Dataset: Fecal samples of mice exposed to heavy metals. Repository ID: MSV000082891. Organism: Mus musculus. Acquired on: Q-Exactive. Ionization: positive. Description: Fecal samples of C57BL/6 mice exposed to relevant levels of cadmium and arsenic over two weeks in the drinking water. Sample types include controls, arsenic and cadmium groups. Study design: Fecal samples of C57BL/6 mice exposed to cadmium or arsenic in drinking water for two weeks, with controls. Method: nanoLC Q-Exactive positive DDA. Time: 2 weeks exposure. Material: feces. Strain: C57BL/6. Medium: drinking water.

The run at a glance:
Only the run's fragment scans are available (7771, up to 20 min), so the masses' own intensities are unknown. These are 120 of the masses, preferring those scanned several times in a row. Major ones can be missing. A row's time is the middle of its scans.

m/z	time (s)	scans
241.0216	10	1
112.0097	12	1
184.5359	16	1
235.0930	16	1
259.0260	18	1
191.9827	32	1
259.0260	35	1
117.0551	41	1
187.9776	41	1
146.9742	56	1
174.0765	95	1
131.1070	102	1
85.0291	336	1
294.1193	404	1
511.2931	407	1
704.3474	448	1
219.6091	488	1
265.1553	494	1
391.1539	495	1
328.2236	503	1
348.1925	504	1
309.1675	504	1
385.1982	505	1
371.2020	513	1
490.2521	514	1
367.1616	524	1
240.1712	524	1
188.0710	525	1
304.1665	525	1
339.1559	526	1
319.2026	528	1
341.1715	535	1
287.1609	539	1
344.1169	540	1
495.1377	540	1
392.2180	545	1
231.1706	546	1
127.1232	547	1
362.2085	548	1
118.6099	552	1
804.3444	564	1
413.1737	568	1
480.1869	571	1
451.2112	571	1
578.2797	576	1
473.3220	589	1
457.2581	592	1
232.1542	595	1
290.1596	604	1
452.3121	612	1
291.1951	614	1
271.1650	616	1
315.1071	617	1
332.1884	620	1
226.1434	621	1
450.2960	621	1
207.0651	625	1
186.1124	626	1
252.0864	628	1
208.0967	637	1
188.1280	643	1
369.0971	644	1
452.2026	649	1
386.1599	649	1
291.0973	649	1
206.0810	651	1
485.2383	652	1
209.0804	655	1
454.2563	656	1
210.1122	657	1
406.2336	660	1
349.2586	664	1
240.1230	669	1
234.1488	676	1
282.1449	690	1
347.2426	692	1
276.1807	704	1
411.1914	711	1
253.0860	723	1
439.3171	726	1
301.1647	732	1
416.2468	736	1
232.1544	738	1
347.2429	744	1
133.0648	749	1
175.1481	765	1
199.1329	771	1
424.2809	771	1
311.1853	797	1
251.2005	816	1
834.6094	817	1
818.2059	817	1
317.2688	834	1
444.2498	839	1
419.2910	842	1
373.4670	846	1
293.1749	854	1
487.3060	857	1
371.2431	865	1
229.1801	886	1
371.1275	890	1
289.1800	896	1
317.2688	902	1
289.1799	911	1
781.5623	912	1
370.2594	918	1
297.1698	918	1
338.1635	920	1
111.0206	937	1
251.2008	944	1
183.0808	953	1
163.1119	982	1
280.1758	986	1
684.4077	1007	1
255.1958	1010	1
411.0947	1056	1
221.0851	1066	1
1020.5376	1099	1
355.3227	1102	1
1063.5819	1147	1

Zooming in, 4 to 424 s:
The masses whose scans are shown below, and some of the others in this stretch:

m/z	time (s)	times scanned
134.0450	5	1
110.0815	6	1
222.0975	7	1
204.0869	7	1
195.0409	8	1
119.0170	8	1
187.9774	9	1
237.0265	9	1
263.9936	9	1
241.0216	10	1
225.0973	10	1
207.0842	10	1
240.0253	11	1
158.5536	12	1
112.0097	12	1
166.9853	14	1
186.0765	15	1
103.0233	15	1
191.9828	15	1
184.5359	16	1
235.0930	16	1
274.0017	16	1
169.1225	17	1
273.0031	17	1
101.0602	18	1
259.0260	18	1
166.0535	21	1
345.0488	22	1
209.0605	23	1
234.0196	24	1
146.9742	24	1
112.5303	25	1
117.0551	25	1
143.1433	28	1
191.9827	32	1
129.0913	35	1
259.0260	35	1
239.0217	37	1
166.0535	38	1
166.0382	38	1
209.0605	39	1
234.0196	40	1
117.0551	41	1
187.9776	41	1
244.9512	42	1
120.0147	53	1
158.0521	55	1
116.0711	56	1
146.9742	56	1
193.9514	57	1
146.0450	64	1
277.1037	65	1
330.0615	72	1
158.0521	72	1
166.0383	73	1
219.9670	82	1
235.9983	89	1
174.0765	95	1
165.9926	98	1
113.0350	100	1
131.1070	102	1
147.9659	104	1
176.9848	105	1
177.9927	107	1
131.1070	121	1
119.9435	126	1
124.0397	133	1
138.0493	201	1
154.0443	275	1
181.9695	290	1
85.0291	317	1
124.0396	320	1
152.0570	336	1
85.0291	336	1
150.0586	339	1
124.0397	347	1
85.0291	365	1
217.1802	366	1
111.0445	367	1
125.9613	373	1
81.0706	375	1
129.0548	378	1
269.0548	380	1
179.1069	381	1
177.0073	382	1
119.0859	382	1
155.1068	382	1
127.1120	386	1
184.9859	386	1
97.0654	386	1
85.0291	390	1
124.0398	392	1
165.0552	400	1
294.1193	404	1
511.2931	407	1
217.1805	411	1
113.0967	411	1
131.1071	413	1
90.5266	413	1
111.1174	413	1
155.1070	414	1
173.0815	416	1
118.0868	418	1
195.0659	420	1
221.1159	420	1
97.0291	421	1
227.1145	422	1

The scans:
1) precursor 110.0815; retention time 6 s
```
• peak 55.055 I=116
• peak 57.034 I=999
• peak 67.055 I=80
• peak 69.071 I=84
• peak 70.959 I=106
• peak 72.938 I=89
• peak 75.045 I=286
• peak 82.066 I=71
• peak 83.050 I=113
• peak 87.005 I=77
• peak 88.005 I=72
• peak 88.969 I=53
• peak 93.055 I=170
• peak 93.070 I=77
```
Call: Tentatively Glycerol, OCC(O)CO (C3H8O3, [M+NH4]+). Estimated probability 0.53.
Candidates for C3H8O3 [M+NH4]+, with the chance of each:
  Glycerol, OCC(O)CO (53%)
  not listed (47%)
Peaks:
  57.034: C3H5O+ loss of 2 H2O + NH3
  75.045: C3H7O2+ loss of H2O + NH3
  93.055: C3H9O3+ loss of NH3

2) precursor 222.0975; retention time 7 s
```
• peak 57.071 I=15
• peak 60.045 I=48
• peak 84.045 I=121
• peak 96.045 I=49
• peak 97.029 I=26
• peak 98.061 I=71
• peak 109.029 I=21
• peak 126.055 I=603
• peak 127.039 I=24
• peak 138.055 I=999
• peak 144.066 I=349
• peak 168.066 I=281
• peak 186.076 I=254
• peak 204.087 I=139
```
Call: [M+H]+, C8H15NO6, C1(CO)OC(O)C(NC(C)=O)C(O)C1O, N-acetylglucosamine [level 2] Ambiguous: N-Acetyl-D-Mannosamine (CC(O)=NC(C=O)C(O)C(O)C(O)CO) fits too.
Peaks:
  60.045: C2H6NO+
  84.045: C4H6NO+
  96.045: C5H6NO+
  97.029: C5H5O2+
  98.061: C5H8NO+
  109.029: C6H5O2+
  126.055: C6H8NO2+
  127.039: C6H7O3+
  138.055: C7H8NO2+
  144.066: C6H10NO3+ loss of C2H6O3
  168.066: C8H10NO3+ loss of 3 H2O
  186.076: C8H12NO4+ loss of 2 H2O
  204.087: C8H14NO5+ loss of H2O

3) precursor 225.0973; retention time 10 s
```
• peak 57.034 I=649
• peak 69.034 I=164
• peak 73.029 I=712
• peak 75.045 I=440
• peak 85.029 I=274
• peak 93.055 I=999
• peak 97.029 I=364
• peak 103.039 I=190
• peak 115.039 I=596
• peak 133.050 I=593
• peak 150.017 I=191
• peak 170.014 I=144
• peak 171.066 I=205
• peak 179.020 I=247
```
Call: Ion C8H17O7+, likely [M+H]+ of C8H16O7; structure open. Estimated probability 1.00.
Candidates for C8H16O7 [M+H]+, with the chance of each:
  2-(2,3-dihydroxypropoxy)-5-(hydroxymethyl)oxolane-3,4-diol, OCC(O)COC1OC(CO)C(O)C1O (20%)
  2-(2,3-dihydroxypropoxy)oxane-3,4,5-triol, OCC(O)COC1OCC(O)C(O)C1O (10%)
  2-(1,3-dihydroxypropan-2-yloxy)oxane-3,4,5-triol, OCC(CO)OC1OCC(O)C(O)C1O (5%)
  not listed (65%)
Peaks:
  57.034: C3H5O+
  69.034: C4H5O+
  73.029: C3H5O2+
  75.045: C3H7O2+
  85.029: C4H5O2+
  93.055: C3H9O3+
  97.029: C5H5O2+
  103.039: C4H7O3+
  115.039: C5H7O3+
  133.050: C5H9O4+ loss of C3H8O3
  171.066: C8H11O4+ loss of 3 H2O

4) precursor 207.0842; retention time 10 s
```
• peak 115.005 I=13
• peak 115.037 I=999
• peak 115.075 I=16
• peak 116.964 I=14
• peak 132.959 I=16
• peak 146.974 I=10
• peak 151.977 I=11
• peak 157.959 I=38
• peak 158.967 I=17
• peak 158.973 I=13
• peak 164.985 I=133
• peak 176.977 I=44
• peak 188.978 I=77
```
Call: Comes out with scan 1, and together they fit one molecule, C3H8O3, as [M+NH4]+ there and [2M+Na]+ here. The ion is then C6H16NaO6+.
Peaks:
  115.037: C3H8NaO3+ loss of C3H8O3

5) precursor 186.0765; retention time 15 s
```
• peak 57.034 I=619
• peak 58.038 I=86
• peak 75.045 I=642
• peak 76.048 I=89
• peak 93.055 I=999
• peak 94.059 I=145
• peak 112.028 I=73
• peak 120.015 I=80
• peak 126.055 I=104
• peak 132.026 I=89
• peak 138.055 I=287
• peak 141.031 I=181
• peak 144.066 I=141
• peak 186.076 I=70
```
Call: Tentative composition C8H12NO4+. Estimated probability 0.77.
Peaks:
  57.034: C3H5O+
  75.045: C3H7O2+
  93.055: C3H9O3+ loss of C5H3NO
  126.055: C6H8NO2+ loss of C2H4O2
  138.055: C7H8NO2+ loss of CH4O2
  144.066: C6H10NO3+ loss of C2H2O
  186.076: precursor

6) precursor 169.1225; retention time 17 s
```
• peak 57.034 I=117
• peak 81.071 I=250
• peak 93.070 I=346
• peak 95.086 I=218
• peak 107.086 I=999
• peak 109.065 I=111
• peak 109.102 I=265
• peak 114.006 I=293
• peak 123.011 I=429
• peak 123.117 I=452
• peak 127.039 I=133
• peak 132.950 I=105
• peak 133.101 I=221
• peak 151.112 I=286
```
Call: Ion C10H17O2+, likely [M+H]+ of C10H16O2; structure open. Estimated probability 0.95.
Peaks:
  57.034: C3H5O+
  81.071: C6H9+ loss of C4H8O2
  93.070: C7H9+ loss of C3H8O2
  95.086: C7H11+ loss of C3H6O2
  107.086: C8H11+ loss of C2H6O2
  109.065: C7H9O+ loss of C3H8O
  109.102: C8H13+ loss of C2H4O2
  123.117: C9H15+ loss of CH2O2
  133.101: C10H13+ loss of 2 H2O
  151.112: C10H15O+ loss of H2O

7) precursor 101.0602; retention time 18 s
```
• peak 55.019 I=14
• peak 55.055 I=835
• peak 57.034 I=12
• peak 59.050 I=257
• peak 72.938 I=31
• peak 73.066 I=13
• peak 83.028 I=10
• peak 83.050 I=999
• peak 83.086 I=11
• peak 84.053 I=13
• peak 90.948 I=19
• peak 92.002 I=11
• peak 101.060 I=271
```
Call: Composition C5H9O2+; not identified further. Estimated probability 1.00.
Peaks:
  55.055: C4H7+ loss of CH2O2
  59.050: C3H7O+ loss of C2H2O
  83.050: C5H7O+ loss of H2O
  101.060: precursor

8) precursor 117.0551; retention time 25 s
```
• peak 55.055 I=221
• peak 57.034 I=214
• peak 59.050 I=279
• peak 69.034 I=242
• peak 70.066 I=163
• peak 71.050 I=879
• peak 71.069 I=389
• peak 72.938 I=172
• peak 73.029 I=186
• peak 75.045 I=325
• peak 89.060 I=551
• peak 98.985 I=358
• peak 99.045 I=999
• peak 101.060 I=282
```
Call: Best formula C5H8O3 as [M+H]+; not identified further.
Peaks:
  55.055: C4H7+ loss of CH2O3
  57.034: C3H5O+ loss of C2H4O2
  59.050: C3H7O+ loss of C2H2O2
  69.034: C4H5O+ loss of CH4O2
  71.050: C4H7O+ loss of CH2O2
  73.029: C3H5O2+ loss of C2H4O
  75.045: C3H7O2+ loss of C2H2O
  89.060: C4H9O2+ loss of CO
  99.045: C5H7O2+ loss of H2O

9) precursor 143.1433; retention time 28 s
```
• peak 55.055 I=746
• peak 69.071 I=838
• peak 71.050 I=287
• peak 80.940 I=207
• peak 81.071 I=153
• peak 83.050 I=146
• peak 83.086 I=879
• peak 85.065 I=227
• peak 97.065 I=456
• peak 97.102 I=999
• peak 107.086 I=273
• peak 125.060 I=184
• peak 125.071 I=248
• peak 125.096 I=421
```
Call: Ion C9H19O+, likely [M+H]+ of C9H18O; structure open. Estimated probability 0.99.
Peaks:
  55.055: C4H7+ loss of C5H12O
  69.071: C5H9+ loss of C4H10O
  71.050: C4H7O+ loss of C5H12
  81.071: C6H9+
  83.086: C6H11+ loss of C3H8O
  85.065: C5H9O+ loss of C4H10
  97.102: C7H13+ loss of C2H6O

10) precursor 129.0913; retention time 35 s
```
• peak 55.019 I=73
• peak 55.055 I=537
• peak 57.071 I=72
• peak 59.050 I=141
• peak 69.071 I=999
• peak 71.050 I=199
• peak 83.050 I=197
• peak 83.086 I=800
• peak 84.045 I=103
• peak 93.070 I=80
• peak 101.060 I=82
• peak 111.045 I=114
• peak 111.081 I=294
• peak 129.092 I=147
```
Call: Ion C7H13O2+, likely [M+H]+ of C7H12O2; structure open. Estimated probability 0.91.
Peaks:
  55.019: C3H3O+ loss of C4H10O
  55.055: C4H7+ loss of C3H6O2
  57.071: C4H9+ loss of C3H4O2
  59.050: C3H7O+ loss of C4H6O
  69.071: C5H9+ loss of C2H4O2
  71.050: C4H7O+ loss of C3H6O
  83.050: C5H7O+ loss of C2H6O
  83.086: C6H11+ loss of CH2O2
  93.070: C7H9+ loss of 2 H2O
  101.060: C5H9O2+ loss of C2H4
  111.081: C7H11O+ loss of H2O
  129.092: precursor

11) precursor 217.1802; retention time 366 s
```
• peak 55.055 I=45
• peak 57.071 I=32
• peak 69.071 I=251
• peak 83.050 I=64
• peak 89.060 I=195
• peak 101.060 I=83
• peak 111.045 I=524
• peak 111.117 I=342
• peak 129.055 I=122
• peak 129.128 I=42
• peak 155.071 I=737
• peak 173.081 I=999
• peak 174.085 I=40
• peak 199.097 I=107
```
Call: Ion C12H25O3+, likely [M+H]+ of C12H24O3; structure open.

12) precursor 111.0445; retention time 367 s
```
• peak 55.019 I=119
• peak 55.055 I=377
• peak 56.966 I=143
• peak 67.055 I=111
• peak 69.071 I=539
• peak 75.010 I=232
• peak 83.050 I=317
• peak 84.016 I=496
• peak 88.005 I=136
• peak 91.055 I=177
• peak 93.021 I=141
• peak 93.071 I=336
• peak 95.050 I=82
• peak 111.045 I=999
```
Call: Tentative composition C6H7O2+. This scan alone may not settle the call.

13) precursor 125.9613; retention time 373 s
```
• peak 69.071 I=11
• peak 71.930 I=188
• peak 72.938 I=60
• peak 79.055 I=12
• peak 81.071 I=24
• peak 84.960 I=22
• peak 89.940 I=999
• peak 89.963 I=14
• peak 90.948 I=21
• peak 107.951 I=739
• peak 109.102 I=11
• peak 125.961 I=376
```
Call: Reads as inorganic or metal-containing ion. Estimated probability 0.80.

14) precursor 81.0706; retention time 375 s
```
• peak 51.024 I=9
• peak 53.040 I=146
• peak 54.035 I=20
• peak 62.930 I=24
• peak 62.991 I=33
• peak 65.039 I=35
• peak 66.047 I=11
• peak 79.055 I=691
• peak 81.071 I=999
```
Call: Composition C6H9+; not identified further.

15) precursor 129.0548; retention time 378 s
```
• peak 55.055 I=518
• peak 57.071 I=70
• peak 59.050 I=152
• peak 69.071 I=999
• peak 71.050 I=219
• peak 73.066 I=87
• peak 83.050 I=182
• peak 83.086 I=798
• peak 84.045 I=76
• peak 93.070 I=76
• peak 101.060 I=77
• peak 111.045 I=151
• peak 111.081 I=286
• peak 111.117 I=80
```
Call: Ion C6H9O3+, likely [M+H]+ of C6H8O3; structure open. Estimated probability 0.82.
Peaks:
  55.055: C4H7+ loss of C2H2O3
  57.071: C4H9+ loss of C2O3
  59.050: C3H7O+ loss of C3H2O2
  71.050: C4H7O+ loss of C2H2O2
  73.066: C4H9O+ loss of C2O2
  83.050: C5H7O+ loss of CH2O2
  101.060: C5H9O2+ loss of CO
  111.045: C6H7O2+ loss of H2O

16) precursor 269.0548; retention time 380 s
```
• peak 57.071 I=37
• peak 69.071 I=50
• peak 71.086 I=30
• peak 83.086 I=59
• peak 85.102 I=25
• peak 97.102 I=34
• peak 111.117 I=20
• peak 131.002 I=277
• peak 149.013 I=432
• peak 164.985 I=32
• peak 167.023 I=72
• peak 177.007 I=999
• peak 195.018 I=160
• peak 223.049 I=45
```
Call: Reads as metal adduct ion. Estimated probability 0.77.

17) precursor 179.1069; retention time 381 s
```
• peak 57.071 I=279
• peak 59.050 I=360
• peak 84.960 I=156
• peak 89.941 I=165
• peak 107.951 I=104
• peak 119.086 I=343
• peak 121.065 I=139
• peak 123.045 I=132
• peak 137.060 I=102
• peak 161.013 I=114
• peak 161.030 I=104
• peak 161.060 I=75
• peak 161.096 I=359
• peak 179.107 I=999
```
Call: Ion C11H15O2+, likely [M+H]+ of C11H14O2; structure open. Estimated probability 0.94.
Candidates for C11H14O2 [M+H]+, with the chance of each:
  4-tert-Butylbenzoic acid, CC(C)(C)c1ccc(C(=O)O)cc1 (10%)
  1-[4-(2-hydroxypropan-2-yl)phenyl]ethanone, CC(=O)c1ccc(C(C)(C)O)cc1 (3%)
  2-tert-butylbenzoic acid, CC(C)(C)c1ccccc1C(=O)O (3%)
  not listed (84%)
Peaks:
  57.071: C4H9+
  59.050: C3H7O+
  119.086: C9H11+ loss of C2H4O2
  121.065: C8H9O+ loss of C3H6O
  123.045: C7H7O2+ loss of C4H8
  137.060: C8H9O2+ loss of C3H6
  161.096: C11H13O+ loss of H2O
  179.107: precursor

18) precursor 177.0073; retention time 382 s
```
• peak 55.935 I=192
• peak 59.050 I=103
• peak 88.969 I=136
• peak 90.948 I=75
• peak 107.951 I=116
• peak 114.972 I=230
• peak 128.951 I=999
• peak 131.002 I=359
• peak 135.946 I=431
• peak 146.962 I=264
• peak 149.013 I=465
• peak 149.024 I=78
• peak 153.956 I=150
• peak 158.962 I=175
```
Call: Reads as inorganic or metal-containing ion. Estimated probability 0.80.

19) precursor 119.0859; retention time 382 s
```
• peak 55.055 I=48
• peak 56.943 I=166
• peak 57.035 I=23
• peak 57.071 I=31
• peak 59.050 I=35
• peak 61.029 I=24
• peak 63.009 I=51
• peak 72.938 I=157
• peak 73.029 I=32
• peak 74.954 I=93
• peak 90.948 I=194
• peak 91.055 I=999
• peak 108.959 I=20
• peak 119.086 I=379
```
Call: Composition C9H11+; not identified further. Possibly formed in the source. Estimated probability 0.98.
Peaks:
  55.055: C4H7+ loss of C5H4
  91.055: C7H7+ loss of C2H4
  119.086: precursor

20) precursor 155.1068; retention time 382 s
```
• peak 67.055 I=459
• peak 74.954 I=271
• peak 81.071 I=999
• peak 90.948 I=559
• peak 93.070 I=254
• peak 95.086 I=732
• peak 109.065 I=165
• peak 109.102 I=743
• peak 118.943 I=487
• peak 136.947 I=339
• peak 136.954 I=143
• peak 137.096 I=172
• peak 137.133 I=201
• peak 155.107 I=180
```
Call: Composition C9H15O2+; not identified further. Estimated probability 0.99.
Peaks:
  67.055: C5H7+ loss of C4H8O2
  81.071: C6H9+ loss of C3H6O2
  93.070: C7H9+ loss of C2H6O2
  95.086: C7H11+ loss of C2H4O2
  109.065: C7H9O+ loss of C2H6O
  109.102: C8H13+ loss of CH2O2
  137.096: C9H13O+ loss of H2O
  155.107: precursor

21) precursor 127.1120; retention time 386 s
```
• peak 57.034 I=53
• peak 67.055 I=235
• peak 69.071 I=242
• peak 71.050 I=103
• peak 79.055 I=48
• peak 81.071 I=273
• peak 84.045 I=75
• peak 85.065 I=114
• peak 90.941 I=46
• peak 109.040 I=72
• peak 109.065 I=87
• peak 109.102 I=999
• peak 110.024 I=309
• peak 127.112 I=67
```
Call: Ion C8H15O+, likely [M+H]+ of C8H14O; structure open. Estimated probability 0.87.
Peaks:
  57.034: C3H5O+ loss of C5H10
  67.055: C5H7+ loss of C3H8O
  69.071: C5H9+ loss of C3H6O
  71.050: C4H7O+ loss of C4H8
  79.055: C6H7+
  81.071: C6H9+ loss of C2H6O
  85.065: C5H9O+ loss of C3H6
  109.102: C8H13+ loss of H2O
  127.112: precursor

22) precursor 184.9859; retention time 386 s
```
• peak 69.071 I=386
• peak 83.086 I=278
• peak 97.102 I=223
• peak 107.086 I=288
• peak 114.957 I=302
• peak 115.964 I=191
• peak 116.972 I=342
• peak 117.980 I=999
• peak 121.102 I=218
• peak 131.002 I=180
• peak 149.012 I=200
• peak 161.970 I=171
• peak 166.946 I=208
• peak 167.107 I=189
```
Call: No confident formula. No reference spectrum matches.

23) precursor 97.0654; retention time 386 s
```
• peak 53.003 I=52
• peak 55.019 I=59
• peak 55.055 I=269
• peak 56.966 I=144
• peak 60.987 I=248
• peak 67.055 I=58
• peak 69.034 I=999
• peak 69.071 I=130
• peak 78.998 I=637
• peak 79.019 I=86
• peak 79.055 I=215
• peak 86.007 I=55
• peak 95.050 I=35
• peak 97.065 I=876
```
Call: Composition C6H9O+; not identified further. Estimated probability 1.00.
Peaks:
  53.003: C3HO+ loss of C3H8
  55.019: C3H3O+ loss of C3H6
  55.055: C4H7+ loss of C2H2O
  67.055: C5H7+ loss of CH2O
  69.034: C4H5O+ loss of C2H4
  69.071: C5H9+ loss of CO
  79.055: C6H7+ loss of H2O
  97.065: precursor

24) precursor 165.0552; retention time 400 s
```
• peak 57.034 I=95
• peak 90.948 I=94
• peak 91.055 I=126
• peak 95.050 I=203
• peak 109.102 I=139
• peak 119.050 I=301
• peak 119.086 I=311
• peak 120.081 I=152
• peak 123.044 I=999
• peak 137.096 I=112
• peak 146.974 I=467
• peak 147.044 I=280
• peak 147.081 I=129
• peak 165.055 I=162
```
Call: Mass differences fit H2O to 147.044, C2H2O to 123.044, CH2O2 to 119.050, C2H2O3 to 91.055. By mass alone: 95.050 C6H7O+, 91.055 C7H7+, 57.034 C3H5O+. No confident formula. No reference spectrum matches.

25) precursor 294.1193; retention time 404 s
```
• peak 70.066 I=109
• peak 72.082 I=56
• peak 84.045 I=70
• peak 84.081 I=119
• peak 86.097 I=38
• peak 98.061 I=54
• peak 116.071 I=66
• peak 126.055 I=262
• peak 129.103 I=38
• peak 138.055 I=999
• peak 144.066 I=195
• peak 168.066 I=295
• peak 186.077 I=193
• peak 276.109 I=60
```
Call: [M+H]+, C11H19NO8, CC(O)=NC1C(O)OC(CO)C(O)C1OC(C)C(=O)O, N-Acetylmuramic Acid [level 2] No standard was run, so an isomer is possible.
Peaks:
  84.045: C4H6NO+
  98.061: C5H8NO+
  126.055: C6H8NO2+
  138.055: C7H8NO2+
  144.066: C6H10NO3+
  168.066: C8H10NO3+
  186.077: C8H12NO4+
  276.109: C11H18NO7+ loss of H2O

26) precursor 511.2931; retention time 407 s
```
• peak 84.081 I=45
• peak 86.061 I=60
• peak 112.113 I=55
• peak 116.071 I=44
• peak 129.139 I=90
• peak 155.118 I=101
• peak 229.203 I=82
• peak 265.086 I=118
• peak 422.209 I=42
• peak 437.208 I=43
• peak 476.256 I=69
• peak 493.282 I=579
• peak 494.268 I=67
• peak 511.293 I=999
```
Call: Mass differences fit NH3 to 494.268, H2O to 493.282, H2O + NH3 to 476.256. Candidate ion formulas, none certain: C28H39N4O5+, score 0.61. If right, neutral C28H38N4O5, [M+H]+. Assuming C28H39N4O5+: peaks explained: 494.268 C28H36N3O5+, 493.282 C28H37N4O4+, 476.256 C28H34N3O4+, 437.208 C25H29N2O5+, 422.209 C24H28N3O4+, 265.086 C17H13O3+, 229.203 C11H25N4O+, 155.118 C8H15N2O+, 129.139 C7H17N2+, 116.071 C5H10NO2+, 112.113 C7H14N+, 86.061 C4H8NO+, 84.081 C5H10N+. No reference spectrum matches.

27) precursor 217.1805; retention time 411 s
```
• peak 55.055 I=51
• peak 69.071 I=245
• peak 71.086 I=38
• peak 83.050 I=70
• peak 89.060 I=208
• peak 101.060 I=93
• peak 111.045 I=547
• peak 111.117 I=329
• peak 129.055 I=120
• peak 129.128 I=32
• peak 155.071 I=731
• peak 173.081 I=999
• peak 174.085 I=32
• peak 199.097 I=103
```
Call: Ion C12H25O3+, likely [M+H]+ of C12H24O3; structure open.

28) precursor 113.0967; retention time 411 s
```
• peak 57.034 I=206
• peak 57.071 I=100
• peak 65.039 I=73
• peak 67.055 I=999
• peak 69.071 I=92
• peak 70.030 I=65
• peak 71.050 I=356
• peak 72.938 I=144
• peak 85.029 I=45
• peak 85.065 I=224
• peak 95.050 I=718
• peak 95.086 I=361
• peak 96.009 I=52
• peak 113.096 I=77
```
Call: Ion C7H13O+, likely [M+H]+ of C7H12O; structure open. Estimated probability 0.78.
Candidates for C7H12O [M+H]+, with the chance of each:
  4-Heptenal, CCC=CCCC=O (8%)
  1-Hepten-3-one, C=CC(=O)CCCC (4%)
  3-ethylpenta-1,4-dien-3-ol, C=CC(O)(C=C)CC (4%)
  1,6-Heptadien-4-ol, C=CCC(O)CC=C (3%)
  not listed (81%)
Peaks:
  57.034: C3H5O+ loss of C4H8
  57.071: C4H9+ loss of C3H4O
  65.039: C5H5+
  67.055: C5H7+ loss of C2H6O
  69.071: C5H9+ loss of C2H4O
  71.050: C4H7O+ loss of C3H6
  85.065: C5H9O+ loss of C2H4
  95.086: C7H11+ loss of H2O
  113.096: precursor

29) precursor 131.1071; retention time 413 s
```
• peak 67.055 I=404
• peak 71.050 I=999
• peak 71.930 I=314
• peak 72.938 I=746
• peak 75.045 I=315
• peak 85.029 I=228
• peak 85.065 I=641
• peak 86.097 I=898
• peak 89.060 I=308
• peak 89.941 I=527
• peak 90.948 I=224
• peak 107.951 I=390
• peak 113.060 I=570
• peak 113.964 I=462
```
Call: Mass differences fit C3H6 to 89.060, C2H6O to 85.065, C4H8 to 75.045. By mass alone: 89.060 C4H9O2+, 86.097 C5H12N+, 85.065 C5H9O+, 75.045 C3H7O2+, 71.050 C4H7O+. No confident formula. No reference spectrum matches.

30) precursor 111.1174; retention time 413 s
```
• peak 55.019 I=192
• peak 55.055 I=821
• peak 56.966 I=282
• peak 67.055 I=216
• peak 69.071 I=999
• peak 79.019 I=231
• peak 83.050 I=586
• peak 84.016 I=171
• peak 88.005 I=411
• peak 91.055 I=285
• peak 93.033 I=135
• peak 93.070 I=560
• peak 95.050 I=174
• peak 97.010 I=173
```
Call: Composition C8H15+; not identified further.

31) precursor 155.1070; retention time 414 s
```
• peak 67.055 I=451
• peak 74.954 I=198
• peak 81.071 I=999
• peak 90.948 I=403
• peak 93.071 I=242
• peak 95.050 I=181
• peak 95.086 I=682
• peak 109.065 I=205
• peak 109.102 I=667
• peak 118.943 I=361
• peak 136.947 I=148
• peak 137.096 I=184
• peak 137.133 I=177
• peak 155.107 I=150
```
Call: Composition C9H15O2+; not identified further. Estimated probability 0.99.
Peaks:
  67.055: C5H7+ loss of C4H8O2
  81.071: C6H9+ loss of C3H6O2
  93.071: C7H9+ loss of C2H6O2
  95.050: C6H7O+ loss of C3H8O
  95.086: C7H11+ loss of C2H4O2
  109.065: C7H9O+ loss of C2H6O
  109.102: C8H13+ loss of CH2O2
  137.096: C9H13O+ loss of H2O
  155.107: precursor

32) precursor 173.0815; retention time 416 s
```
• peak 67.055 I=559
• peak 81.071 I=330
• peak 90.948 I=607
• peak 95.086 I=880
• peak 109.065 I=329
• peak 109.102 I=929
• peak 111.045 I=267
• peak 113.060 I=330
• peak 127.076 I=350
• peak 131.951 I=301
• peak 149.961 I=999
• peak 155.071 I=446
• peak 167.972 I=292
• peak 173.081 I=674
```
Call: Ion C8H13O4+, likely [M+H]+ of C8H12O4; structure open. Estimated probability 0.93.
Peaks:
  67.055: C5H7+
  81.071: C6H9+ loss of C2H4O4
  95.086: C7H11+ loss of CH2O4
  109.065: C7H9O+ loss of CH2O2 + H2O
  111.045: C6H7O2+ loss of C2H6O2
  113.060: C6H9O2+ loss of C2H4O2
  127.076: C7H11O2+ loss of CH2O2
  155.071: C8H11O3+ loss of H2O
  173.081: precursor

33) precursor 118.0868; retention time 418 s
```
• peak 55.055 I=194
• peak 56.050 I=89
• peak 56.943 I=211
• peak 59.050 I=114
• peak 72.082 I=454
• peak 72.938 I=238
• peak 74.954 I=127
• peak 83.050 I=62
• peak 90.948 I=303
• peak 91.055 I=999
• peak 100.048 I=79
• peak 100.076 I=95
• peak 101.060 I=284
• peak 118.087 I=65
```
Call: Composition C5H12NO2+; not identified further. Much of the strong signal is not assigned to this ion.

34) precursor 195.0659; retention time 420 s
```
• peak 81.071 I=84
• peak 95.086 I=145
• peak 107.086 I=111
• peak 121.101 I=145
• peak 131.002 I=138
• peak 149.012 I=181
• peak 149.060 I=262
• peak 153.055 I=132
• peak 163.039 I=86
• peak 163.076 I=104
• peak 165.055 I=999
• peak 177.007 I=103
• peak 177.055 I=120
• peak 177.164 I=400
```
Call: Ion C10H11O4+, likely [M+H]+ of C10H10O4; structure open. Estimated probability 0.77.
Peaks:
  81.071: C6H9+
  95.086: C7H11+ loss of C3O4
  107.086: C8H11+ loss of C2O4
  149.060: C9H9O2+ loss of CH2O2
  153.055: C8H9O3+ loss of C2H2O
  163.039: C9H7O3+ loss of CH4O
  165.055: C9H9O3+ loss of CH2O
  177.055: C10H9O3+ loss of H2O

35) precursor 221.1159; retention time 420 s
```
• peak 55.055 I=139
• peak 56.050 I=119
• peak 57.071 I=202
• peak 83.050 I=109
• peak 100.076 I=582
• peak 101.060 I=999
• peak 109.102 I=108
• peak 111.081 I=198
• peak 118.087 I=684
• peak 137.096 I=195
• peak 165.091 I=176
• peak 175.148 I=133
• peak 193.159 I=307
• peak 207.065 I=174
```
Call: Tentative composition C13H17O3+. This spectrum alone may not be enough to confirm it. Estimated probability 0.73.
Peaks:
  55.055: C4H7+
  57.071: C4H9+
  83.050: C5H7O+
  101.060: C5H9O2+
  109.102: C8H13+
  111.081: C7H11O+
  137.096: C9H13O+ loss of C4H4O2
  165.091: C10H13O2+ loss of C3H4O

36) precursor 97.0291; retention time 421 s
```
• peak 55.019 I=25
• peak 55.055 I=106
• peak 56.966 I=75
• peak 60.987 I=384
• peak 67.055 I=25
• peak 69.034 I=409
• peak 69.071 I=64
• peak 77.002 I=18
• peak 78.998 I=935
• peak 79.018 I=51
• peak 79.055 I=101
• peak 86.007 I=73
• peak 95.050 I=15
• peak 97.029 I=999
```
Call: Tentative composition C5H5O2+. This ion alone may not settle the call.

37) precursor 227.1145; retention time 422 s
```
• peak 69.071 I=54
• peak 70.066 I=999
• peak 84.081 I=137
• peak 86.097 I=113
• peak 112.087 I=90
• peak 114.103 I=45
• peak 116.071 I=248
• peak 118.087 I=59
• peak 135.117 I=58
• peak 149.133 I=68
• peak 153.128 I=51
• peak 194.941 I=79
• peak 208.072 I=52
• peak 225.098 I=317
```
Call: Tentative composition C9H15N4O3+. This spectrum alone may not be enough to confirm it. Estimated probability 0.59.
Peaks:
  69.071: C5H9+
  70.066: C4H8N+
  84.081: C5H10N+
  86.097: C5H12N+
  112.087: C5H10N3+
  114.103: C5H12N3+
  116.071: C5H10NO2+
  118.087: C5H12NO2+

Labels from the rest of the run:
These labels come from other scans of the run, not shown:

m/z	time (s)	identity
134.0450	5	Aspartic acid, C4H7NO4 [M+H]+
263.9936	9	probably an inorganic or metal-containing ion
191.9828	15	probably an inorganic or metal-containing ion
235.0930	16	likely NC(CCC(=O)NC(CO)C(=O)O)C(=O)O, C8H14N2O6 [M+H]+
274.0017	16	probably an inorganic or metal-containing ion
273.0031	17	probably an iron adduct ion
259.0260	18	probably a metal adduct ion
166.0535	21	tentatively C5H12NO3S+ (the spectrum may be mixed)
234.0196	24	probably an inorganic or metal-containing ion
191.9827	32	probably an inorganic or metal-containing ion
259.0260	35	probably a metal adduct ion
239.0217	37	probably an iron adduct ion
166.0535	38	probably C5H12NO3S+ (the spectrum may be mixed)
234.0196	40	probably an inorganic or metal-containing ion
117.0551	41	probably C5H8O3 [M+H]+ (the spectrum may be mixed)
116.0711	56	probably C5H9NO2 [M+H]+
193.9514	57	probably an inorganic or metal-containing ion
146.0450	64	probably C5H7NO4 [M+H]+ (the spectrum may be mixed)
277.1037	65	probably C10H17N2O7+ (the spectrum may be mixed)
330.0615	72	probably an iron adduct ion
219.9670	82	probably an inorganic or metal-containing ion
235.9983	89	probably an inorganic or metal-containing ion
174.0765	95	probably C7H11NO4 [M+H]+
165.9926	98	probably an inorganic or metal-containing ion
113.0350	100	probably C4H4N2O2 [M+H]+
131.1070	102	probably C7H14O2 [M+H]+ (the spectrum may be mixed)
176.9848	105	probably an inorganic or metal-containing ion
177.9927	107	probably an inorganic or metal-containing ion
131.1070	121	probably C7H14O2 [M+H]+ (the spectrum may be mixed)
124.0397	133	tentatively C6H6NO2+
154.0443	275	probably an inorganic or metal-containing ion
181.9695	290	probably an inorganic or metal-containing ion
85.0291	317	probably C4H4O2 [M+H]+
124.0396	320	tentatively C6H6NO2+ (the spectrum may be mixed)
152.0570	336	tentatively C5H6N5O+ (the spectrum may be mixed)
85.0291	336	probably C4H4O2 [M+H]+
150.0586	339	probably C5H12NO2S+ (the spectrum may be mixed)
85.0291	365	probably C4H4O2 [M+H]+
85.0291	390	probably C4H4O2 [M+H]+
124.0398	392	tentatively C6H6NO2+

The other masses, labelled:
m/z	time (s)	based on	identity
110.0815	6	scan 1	tentatively Glycerol, C3H8O3 [M+NH4]+
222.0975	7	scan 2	putatively N-acetylglucosamine or an isomer, C8H15NO6 [M+H]+
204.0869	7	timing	probably [M+H-H2O]+ of the molecule that gives 222.0975 (putatively N-acetylglucosamine or an isomer)
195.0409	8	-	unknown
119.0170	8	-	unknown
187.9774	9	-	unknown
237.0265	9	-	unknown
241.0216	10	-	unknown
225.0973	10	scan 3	probably C8H16O7 [M+H]+
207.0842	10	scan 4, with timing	probably [2M+Na]+ of the molecule that gives 110.0815 (tentatively Glycerol)
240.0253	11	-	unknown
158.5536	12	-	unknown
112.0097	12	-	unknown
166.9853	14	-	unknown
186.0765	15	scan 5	tentatively C8H12NO4+
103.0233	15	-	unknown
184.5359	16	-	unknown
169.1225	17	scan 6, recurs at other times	probably C10H16O2 [M+H]+ (perhaps background, or a peak's tail)
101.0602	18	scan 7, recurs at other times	C5H9O2+ (perhaps background, or a peak's tail)
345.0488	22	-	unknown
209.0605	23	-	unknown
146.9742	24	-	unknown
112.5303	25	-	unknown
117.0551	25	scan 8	probably C5H8O3 [M+H]+
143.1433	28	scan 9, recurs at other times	probably C9H18O [M+H]+ (perhaps background, or a peak's tail)
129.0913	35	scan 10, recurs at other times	probably C7H12O2 [M+H]+ (perhaps background, or a peak's tail)
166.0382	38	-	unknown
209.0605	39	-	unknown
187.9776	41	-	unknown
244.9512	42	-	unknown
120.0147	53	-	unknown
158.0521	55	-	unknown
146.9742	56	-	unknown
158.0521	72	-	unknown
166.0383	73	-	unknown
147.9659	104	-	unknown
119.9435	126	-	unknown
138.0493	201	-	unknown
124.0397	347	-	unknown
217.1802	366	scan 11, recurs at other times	probably C12H24O3 [M+H]+ (perhaps background, or a peak's tail)
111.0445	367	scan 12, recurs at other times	tentatively C6H7O2+ (perhaps background, or a peak's tail)
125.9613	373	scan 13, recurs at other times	probably an inorganic or metal-containing ion (perhaps background, or a peak's tail)
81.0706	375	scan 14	probably C6H9+
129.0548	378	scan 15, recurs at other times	probably C6H8O3 [M+H]+ (perhaps background, or a peak's tail)
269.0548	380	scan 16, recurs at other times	probably a metal adduct ion (perhaps background, or a peak's tail)
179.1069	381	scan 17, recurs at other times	probably C11H14O2 [M+H]+ (perhaps background, or a peak's tail)
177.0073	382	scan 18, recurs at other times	probably an inorganic or metal-containing ion (perhaps background, or a peak's tail)
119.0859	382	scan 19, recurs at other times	probably C9H11+ (perhaps background, or a peak's tail)
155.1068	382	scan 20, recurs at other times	C9H15O2+ (perhaps background, or a peak's tail)
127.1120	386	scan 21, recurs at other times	probably C8H14O [M+H]+ (perhaps background, or a peak's tail)
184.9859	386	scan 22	unknown
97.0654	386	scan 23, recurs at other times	C6H9O+ (perhaps background, or a peak's tail)
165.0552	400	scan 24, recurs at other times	unknown (perhaps background, or a peak's tail)
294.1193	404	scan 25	putatively N-Acetylmuramic Acid, C11H19NO8 [M+H]+
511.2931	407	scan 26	unknown
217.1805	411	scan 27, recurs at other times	probably C12H24O3 [M+H]+ (perhaps background, or a peak's tail)
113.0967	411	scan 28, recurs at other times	probably C7H12O [M+H]+ (perhaps background, or a peak's tail)
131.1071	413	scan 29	unknown
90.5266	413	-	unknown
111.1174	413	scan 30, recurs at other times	probably C8H15+ (perhaps background, or a peak's tail)
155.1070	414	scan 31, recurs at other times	C9H15O2+ (perhaps background, or a peak's tail)
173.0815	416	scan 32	probably C8H12O4 [M+H]+
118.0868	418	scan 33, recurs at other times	probably C5H12NO2+ (the spectrum may be mixed) (perhaps background, or a peak's tail)
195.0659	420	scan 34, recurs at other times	probably C10H10O4 [M+H]+ (perhaps background, or a peak's tail)
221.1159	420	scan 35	tentatively C13H17O3+
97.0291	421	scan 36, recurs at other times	tentatively C5H5O2+ (perhaps background, or a peak's tail)
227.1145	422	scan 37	tentatively C9H15N4O3+

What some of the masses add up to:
- At 6 s, 2 masses probably come from one molecule, tentatively Glycerol (C3H8O3): 110.0815 [M+NH4]+ and 207.0842 [2M+Na]+.
- At 7 s, 2 masses probably come from one molecule, putatively N-acetylglucosamine or an isomer (C8H15NO6): 222.0975 [M+H]+ and 204.0869 [M+H-H2O]+.